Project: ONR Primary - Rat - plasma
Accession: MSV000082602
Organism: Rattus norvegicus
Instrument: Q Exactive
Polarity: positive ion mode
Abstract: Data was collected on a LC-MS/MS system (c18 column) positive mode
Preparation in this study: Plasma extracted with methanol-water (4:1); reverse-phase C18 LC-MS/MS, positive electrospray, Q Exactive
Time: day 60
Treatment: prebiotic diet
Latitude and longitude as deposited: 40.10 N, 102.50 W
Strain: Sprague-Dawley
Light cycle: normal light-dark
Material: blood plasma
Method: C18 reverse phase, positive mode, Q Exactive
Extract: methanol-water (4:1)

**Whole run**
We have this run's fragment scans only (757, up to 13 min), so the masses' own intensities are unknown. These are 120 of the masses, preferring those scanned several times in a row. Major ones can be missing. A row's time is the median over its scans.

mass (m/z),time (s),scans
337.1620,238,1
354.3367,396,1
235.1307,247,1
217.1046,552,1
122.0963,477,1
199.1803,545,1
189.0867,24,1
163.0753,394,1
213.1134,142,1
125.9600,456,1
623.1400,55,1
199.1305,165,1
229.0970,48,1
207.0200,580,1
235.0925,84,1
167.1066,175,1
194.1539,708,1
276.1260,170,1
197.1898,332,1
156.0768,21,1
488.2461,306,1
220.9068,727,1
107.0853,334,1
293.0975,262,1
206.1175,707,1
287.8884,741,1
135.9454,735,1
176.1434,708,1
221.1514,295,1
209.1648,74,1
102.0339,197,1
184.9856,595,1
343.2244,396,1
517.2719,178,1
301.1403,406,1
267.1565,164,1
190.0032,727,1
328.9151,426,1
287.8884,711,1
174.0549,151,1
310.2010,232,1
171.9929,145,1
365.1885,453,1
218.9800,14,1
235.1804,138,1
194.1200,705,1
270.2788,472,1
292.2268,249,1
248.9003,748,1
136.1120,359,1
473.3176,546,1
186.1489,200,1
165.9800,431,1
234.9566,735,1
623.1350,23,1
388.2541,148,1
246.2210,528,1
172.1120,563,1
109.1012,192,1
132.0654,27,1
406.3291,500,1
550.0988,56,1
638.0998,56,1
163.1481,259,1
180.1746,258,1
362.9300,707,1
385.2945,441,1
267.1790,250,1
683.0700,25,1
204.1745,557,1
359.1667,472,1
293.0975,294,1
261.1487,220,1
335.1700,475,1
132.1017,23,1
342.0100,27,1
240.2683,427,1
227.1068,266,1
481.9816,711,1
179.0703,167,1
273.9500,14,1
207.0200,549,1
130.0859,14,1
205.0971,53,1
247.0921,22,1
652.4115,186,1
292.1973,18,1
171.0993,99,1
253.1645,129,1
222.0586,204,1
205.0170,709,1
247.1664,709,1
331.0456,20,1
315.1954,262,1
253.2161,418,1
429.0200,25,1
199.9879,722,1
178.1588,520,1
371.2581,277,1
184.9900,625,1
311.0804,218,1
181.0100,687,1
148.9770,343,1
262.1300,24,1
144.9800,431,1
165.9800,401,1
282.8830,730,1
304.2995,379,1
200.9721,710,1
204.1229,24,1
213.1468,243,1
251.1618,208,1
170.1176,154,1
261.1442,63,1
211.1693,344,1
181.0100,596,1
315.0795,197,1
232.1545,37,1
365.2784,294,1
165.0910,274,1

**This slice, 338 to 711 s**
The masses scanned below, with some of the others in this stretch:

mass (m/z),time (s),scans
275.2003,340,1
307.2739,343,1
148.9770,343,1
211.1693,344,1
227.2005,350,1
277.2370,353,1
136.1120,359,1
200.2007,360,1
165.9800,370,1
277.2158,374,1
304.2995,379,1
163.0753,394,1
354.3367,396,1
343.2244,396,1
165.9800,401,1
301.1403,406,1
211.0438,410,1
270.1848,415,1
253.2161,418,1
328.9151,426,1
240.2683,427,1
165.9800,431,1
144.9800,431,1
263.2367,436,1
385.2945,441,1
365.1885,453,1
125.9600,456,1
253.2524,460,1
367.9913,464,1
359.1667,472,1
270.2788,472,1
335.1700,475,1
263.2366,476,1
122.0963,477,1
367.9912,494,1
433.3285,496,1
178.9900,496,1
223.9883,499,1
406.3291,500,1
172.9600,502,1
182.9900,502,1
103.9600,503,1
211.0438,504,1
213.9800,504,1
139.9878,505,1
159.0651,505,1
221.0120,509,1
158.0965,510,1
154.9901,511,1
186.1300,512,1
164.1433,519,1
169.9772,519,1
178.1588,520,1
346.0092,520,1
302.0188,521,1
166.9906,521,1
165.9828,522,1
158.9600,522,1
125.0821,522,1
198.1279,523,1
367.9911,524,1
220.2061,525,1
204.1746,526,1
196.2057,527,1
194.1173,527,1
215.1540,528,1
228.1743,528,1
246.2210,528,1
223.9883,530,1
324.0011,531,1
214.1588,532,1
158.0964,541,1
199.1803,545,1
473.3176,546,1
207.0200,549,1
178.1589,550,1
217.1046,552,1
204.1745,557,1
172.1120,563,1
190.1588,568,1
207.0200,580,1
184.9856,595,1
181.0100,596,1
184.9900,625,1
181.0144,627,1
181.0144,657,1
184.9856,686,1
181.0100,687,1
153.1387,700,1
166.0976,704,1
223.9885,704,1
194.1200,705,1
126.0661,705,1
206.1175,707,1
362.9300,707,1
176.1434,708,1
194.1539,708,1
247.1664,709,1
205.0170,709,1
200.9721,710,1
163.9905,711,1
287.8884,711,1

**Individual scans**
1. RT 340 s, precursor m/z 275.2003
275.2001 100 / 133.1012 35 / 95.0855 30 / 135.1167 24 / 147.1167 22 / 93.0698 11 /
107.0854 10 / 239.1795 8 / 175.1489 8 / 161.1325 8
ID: Ion formula C18H27O2+; adduct and structure open.
Fragment ions: 93.0698 = C7H9+ (C11H18O2 lost); 95.0855 = C7H11+ (C11H16O2 lost); 107.0854 = C8H11+ (C10H16O2 lost); 133.1012 = C10H13+ (C8H14O2 lost); 135.1167 = C10H15+ (C8H12O2 lost); 147.1167 = C11H15+ (C7H12O2 lost); 161.1325 = C12H17+ (C6H10O2 lost); 175.1489 = C13H19+ (C5H8O2 lost); 239.1795 = C18H23+ (2 H2O lost); 275.2001 = precursor

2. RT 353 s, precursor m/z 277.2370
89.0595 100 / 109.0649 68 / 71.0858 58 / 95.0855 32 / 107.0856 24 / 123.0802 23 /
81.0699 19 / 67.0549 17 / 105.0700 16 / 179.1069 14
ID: Likely formula C15H32O4 ([M+H]+, ion C15H33O4+).
Fragment ions: 67.0549 = C5H7+; 71.0858 = C5H11+; 81.0699 = C6H9+; 95.0855 = C7H11+; 105.0700 = C8H9+; 107.0856 = C8H11+; 109.0649 = C7H9O+; 123.0802 = C8H11O+

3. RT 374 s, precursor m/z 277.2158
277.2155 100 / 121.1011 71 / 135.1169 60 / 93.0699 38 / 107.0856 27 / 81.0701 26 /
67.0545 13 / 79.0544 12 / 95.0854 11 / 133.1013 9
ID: Ion formula C18H29O2+; adduct and structure open.
Fragment ions: 67.0545 = C5H7+; 79.0544 = C6H7+ (C12H22O2 lost); 81.0701 = C6H9+ (C12H20O2 lost); 93.0699 = C7H9+ (C11H20O2 lost); 95.0854 = C7H11+ (C11H18O2 lost); 107.0856 = C8H11+ (C10H18O2 lost); 121.1011 = C9H13+ (C9H16O2 lost); 133.1013 = C10H13+ (C8H16O2 lost); 135.1169 = C10H15+ (C8H14O2 lost); 277.2155 = precursor

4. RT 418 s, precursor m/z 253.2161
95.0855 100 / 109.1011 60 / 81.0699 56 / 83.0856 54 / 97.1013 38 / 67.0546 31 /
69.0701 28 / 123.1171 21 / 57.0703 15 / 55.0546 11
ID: Ion formula C16H29O2+; adduct and structure open.
Fragment ions: 55.0546 = C4H7+ (C12H22O2 lost); 57.0703 = C4H9+ (C12H20O2 lost); 67.0546 = C5H7+ (C11H22O2 lost); 69.0701 = C5H9+ (C11H20O2 lost); 81.0699 = C6H9+ (C10H20O2 lost); 83.0856 = C6H11+ (C10H18O2 lost); 95.0855 = C7H11+ (C9H18O2 lost); 97.1013 = C7H13+ (C9H16O2 lost); 109.1011 = C8H13+ (C8H16O2 lost); 123.1171 = C9H15+ (C7H14O2 lost)

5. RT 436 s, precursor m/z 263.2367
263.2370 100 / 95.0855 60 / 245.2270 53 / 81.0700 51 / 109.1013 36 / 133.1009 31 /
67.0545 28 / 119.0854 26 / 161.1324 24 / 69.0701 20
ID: Ion formula C18H31O+; adduct and structure open. Likely class: Fatty Acyls.
Fragment ions: 67.0545 = C5H7+ (C13H24O lost); 69.0701 = C5H9+ (C13H22O lost); 81.0700 = C6H9+ (C12H22O lost); 95.0855 = C7H11+ (C11H20O lost); 109.1013 = C8H13+ (C10H18O lost); 119.0854 = C9H11+ (C9H20O lost); 133.1009 = C10H13+ (C8H18O lost); 161.1324 = C12H17+ (C6H14O lost); 245.2270 = C18H29+ (H2O lost); 263.2370 = precursor

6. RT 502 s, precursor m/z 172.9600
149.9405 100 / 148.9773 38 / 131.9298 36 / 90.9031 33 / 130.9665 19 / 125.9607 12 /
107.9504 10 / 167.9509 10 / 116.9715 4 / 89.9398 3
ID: Reads as inorganic or metal-containing ion.

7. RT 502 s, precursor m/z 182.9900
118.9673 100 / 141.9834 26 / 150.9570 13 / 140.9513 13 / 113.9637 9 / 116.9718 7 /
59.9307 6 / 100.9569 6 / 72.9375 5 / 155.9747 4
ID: Reads as inorganic or metal-containing ion.

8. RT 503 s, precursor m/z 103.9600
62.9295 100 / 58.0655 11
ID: Reads as inorganic or metal-containing ion. A better scan would help confirm this.

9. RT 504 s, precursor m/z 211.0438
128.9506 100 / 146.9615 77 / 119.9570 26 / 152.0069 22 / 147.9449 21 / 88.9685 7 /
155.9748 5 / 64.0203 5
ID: Reads as inorganic or metal-containing ion.

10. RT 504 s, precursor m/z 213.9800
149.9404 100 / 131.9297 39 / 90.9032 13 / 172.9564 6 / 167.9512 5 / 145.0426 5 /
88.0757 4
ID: Reads as inorganic or metal-containing ion.

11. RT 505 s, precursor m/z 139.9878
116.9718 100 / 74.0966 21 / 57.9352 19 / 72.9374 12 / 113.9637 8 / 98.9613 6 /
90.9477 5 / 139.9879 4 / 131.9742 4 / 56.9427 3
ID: Reads as inorganic or metal-containing ion.

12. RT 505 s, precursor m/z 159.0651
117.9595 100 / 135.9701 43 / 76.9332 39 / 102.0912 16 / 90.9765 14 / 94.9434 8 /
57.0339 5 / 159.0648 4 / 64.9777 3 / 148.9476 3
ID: Reads as inorganic or metal-containing ion.

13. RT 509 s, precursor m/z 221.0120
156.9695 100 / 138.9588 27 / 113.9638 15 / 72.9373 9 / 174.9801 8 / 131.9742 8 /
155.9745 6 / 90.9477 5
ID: Reads as inorganic or metal-containing ion.

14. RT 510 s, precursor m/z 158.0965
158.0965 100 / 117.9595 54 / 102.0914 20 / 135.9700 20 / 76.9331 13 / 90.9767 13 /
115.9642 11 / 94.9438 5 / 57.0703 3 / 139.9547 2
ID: Reads as inorganic or metal-containing ion.

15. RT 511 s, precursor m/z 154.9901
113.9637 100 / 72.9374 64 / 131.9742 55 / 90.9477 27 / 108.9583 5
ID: Reads as inorganic or metal-containing ion.

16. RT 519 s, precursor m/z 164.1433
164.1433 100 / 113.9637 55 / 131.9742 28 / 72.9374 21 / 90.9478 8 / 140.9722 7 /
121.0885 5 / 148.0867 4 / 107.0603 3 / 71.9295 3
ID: Reads as inorganic or metal-containing ion.

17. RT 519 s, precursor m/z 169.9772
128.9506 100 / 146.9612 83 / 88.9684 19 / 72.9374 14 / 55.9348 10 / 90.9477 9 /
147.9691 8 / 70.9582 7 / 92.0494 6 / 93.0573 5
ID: Reads as inorganic or metal-containing ion.

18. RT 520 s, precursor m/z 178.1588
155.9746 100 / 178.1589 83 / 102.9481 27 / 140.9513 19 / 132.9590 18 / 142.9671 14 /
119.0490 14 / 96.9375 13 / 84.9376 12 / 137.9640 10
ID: Reads as inorganic or metal-containing ion. A better scan would help confirm this.

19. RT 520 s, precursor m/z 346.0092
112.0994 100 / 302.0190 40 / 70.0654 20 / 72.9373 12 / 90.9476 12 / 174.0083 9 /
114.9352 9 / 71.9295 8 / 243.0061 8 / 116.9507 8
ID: Probably not a sample metabolite as such: iron adduct ion, FeC10H14N2O8+.

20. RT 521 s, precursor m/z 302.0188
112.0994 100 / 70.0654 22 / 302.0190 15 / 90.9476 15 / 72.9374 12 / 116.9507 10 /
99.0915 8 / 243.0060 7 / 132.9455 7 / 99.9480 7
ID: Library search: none. No confident formula. Small ions: 99.0915 C5H11N2+, 70.0654 C4H8N+.

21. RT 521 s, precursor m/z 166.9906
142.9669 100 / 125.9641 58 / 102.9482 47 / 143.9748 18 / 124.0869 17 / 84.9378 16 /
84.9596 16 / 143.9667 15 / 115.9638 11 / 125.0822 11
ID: Reads as inorganic or metal-containing ion.

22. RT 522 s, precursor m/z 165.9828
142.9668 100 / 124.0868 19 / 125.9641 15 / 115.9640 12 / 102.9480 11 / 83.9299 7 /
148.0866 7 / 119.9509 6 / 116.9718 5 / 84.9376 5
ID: Reads as inorganic or metal-containing ion. A better scan would help confirm this.

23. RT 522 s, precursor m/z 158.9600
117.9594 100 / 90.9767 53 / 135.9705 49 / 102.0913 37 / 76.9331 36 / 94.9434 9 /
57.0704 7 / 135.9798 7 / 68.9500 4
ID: Reads as inorganic or metal-containing ion.

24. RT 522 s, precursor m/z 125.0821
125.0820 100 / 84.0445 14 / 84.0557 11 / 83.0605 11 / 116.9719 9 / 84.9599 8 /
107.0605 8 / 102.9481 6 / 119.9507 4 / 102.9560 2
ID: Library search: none. No confident formula. Small ions: 84.0557 C3H6N3+, 84.0445 C4H6NO+, 83.0605 C4H7N2+.

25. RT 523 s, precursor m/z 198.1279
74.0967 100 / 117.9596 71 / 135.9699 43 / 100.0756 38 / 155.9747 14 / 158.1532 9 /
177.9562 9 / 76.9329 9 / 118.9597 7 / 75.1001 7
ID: Ion formula C14H16N+; adduct and structure open. A better scan would help confirm this. Much of the strong signal is not assigned to this ion.

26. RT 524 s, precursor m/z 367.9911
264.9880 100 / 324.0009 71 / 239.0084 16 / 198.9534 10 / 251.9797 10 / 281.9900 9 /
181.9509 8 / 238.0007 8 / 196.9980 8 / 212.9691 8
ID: Probably not a sample metabolite as such: iron adduct ion, FeC9H14NO11+.

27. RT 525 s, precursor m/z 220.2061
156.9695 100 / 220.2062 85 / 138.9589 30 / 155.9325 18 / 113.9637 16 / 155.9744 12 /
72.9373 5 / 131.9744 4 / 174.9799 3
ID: Reads as inorganic or metal-containing ion.

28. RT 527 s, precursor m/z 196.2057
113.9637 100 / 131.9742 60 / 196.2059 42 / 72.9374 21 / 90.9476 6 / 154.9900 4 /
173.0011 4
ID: Reads as inorganic or metal-containing ion.

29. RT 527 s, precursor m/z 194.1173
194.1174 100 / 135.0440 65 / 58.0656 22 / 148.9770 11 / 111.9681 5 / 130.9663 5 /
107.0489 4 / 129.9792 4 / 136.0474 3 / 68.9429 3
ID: Ion formula C11H16NO2+; adduct and structure open. A better scan would help confirm this.
Possible structures for C11H16NO2 [M]+ (probability): (4-carboxyphenyl)methyl-trimethylazanium, C[N+](C)(C)Cc1ccc(C(=O)O)cc1 0.47; other 0.53
Fragment ions: 58.0656 = C3H8N+ (C8H8O2 lost); 107.0489 = C7H7O+ (C4H9NO lost); 135.0440 = C8H7O2+ (C3H9N lost); 194.1174 = precursor

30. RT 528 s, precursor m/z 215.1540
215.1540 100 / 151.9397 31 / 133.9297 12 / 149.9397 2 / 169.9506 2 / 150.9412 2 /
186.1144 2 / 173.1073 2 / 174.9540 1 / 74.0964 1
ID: Reads as inorganic or metal-containing ion. A better scan would help confirm this.

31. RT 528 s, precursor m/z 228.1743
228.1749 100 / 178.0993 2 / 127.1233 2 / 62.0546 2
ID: Ion formula probably C16H22N+. A better scan would help confirm this.

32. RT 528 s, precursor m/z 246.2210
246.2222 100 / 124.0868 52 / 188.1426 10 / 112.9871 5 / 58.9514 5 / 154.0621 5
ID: Ion formula probably C17H28N+.

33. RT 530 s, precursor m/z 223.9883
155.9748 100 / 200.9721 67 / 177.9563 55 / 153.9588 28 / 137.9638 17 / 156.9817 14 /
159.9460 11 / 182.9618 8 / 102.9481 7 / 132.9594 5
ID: Reads as inorganic or metal-containing ion.

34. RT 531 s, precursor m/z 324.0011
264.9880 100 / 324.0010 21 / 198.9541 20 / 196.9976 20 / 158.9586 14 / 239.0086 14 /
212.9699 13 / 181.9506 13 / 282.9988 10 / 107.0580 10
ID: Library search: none. Ranked ion formulas (unconfirmed): C10H11ClF3KNO3+, score 0.11.

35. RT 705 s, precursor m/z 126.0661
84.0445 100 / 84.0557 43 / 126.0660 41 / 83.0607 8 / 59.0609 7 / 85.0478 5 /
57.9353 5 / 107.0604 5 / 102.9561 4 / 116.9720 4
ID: Likely formula C5H7N3O ([M+H]+, ion C5H8N3O+).
Possible structures for C5H7N3O [M+H]+ (probability): 2-amino-4-hydroxy-6-methylpyrimidine, Cc1cc(O)nc(N)n1 0.44; other 0.56
Fragment ions: 59.0609 = C2H7N2+ (C3HNO lost); 83.0607 = C4H7N2+ (HNCO lost); 84.0445 = C4H6NO+ (CH2N2 lost); 84.0557 = C3H6N3+ (C2H2O lost); 126.0660 = precursor

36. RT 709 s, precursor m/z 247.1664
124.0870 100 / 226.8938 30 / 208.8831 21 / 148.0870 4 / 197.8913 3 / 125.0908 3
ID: Ion formula C12H19N6+; adduct and structure open. Another ion of the same compound would help confirm this.
Fragment ions: 124.0870 = C6H10N3+ (C6H9N3 lost); 148.0870 = C8H10N3+ (C4H9N3 lost)

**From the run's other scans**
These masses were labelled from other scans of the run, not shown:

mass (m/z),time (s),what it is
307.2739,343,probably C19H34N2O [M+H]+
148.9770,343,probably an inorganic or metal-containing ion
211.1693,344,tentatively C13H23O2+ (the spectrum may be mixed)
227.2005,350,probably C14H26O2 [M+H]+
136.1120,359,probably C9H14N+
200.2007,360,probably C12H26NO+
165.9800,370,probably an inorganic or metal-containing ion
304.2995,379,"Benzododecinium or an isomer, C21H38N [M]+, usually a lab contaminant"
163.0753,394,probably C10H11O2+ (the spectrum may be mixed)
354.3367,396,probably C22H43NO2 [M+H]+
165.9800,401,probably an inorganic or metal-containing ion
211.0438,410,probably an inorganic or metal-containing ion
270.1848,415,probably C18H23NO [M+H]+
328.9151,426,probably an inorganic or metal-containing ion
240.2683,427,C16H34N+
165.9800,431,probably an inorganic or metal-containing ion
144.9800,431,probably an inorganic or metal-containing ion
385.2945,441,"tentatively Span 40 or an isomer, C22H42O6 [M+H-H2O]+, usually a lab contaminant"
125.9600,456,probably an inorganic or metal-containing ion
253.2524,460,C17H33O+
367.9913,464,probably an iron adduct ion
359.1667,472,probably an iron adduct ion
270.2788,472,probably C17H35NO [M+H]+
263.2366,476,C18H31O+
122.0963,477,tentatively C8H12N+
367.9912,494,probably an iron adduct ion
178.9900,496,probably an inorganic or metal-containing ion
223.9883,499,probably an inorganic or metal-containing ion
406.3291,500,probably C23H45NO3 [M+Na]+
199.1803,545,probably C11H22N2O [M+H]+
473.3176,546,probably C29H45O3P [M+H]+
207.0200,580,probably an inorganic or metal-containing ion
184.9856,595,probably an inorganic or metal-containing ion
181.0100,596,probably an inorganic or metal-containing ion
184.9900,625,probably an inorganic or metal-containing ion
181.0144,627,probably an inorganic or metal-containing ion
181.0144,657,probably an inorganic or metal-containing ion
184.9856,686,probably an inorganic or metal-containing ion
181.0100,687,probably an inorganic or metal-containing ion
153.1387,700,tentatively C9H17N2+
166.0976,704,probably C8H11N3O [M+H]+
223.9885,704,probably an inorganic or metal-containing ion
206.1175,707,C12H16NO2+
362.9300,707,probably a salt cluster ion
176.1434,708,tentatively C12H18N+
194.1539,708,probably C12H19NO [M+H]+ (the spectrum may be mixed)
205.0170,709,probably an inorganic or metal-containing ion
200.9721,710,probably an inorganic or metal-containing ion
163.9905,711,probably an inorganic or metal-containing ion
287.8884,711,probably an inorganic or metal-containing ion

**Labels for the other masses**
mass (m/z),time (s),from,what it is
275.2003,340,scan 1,C18H27O2+
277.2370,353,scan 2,probably C15H32O4 [M+H]+
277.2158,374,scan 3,C18H29O2+
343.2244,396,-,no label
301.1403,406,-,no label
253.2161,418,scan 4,C16H29O2+
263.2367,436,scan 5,C18H31O+
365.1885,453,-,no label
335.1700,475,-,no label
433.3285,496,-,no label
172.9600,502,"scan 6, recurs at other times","probably an inorganic or metal-containing ion (perhaps background, or a peak's tail)"
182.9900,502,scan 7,probably an inorganic or metal-containing ion
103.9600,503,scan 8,probably an inorganic or metal-containing ion
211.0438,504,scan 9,probably an inorganic or metal-containing ion
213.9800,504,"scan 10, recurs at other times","probably an inorganic or metal-containing ion (perhaps background, or a peak's tail)"
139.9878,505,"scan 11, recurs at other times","probably an inorganic or metal-containing ion (perhaps background, or a peak's tail)"
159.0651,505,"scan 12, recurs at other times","probably an inorganic or metal-containing ion (perhaps background, or a peak's tail)"
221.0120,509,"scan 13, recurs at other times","probably an inorganic or metal-containing ion (perhaps background, or a peak's tail)"
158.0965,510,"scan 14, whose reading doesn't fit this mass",no label
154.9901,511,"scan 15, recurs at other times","probably an inorganic or metal-containing ion (perhaps background, or a peak's tail)"
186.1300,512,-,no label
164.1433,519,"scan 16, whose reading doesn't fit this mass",no label
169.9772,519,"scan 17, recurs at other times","probably an inorganic or metal-containing ion (perhaps background, or a peak's tail)"
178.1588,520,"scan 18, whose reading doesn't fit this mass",no label
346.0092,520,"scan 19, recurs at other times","probably an iron adduct ion (perhaps background, or a peak's tail)"
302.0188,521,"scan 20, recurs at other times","no label (perhaps background, or a peak's tail)"
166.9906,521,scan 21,probably an inorganic or metal-containing ion
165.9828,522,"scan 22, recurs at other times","probably an inorganic or metal-containing ion (perhaps background, or a peak's tail)"
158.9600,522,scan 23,probably an inorganic or metal-containing ion
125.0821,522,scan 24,no label
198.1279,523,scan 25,probably C14H16N+ (the spectrum may be mixed)
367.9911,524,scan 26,probably an iron adduct ion
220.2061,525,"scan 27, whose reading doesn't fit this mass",no label
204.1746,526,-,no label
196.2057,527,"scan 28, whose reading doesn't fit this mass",no label
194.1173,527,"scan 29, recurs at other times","probably C11H16NO2+ (perhaps background, or a peak's tail)"
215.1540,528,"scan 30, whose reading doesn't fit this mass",no label
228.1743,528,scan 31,tentatively C16H22N+
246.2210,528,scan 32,tentatively C17H28N+
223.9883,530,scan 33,probably an inorganic or metal-containing ion
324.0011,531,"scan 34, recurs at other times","no label (perhaps background, or a peak's tail)"
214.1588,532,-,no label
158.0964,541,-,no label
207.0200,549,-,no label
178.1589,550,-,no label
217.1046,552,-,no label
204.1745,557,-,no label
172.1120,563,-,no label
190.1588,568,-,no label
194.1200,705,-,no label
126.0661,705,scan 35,probably C5H7N3O [M+H]+
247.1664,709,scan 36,probably C12H19N6+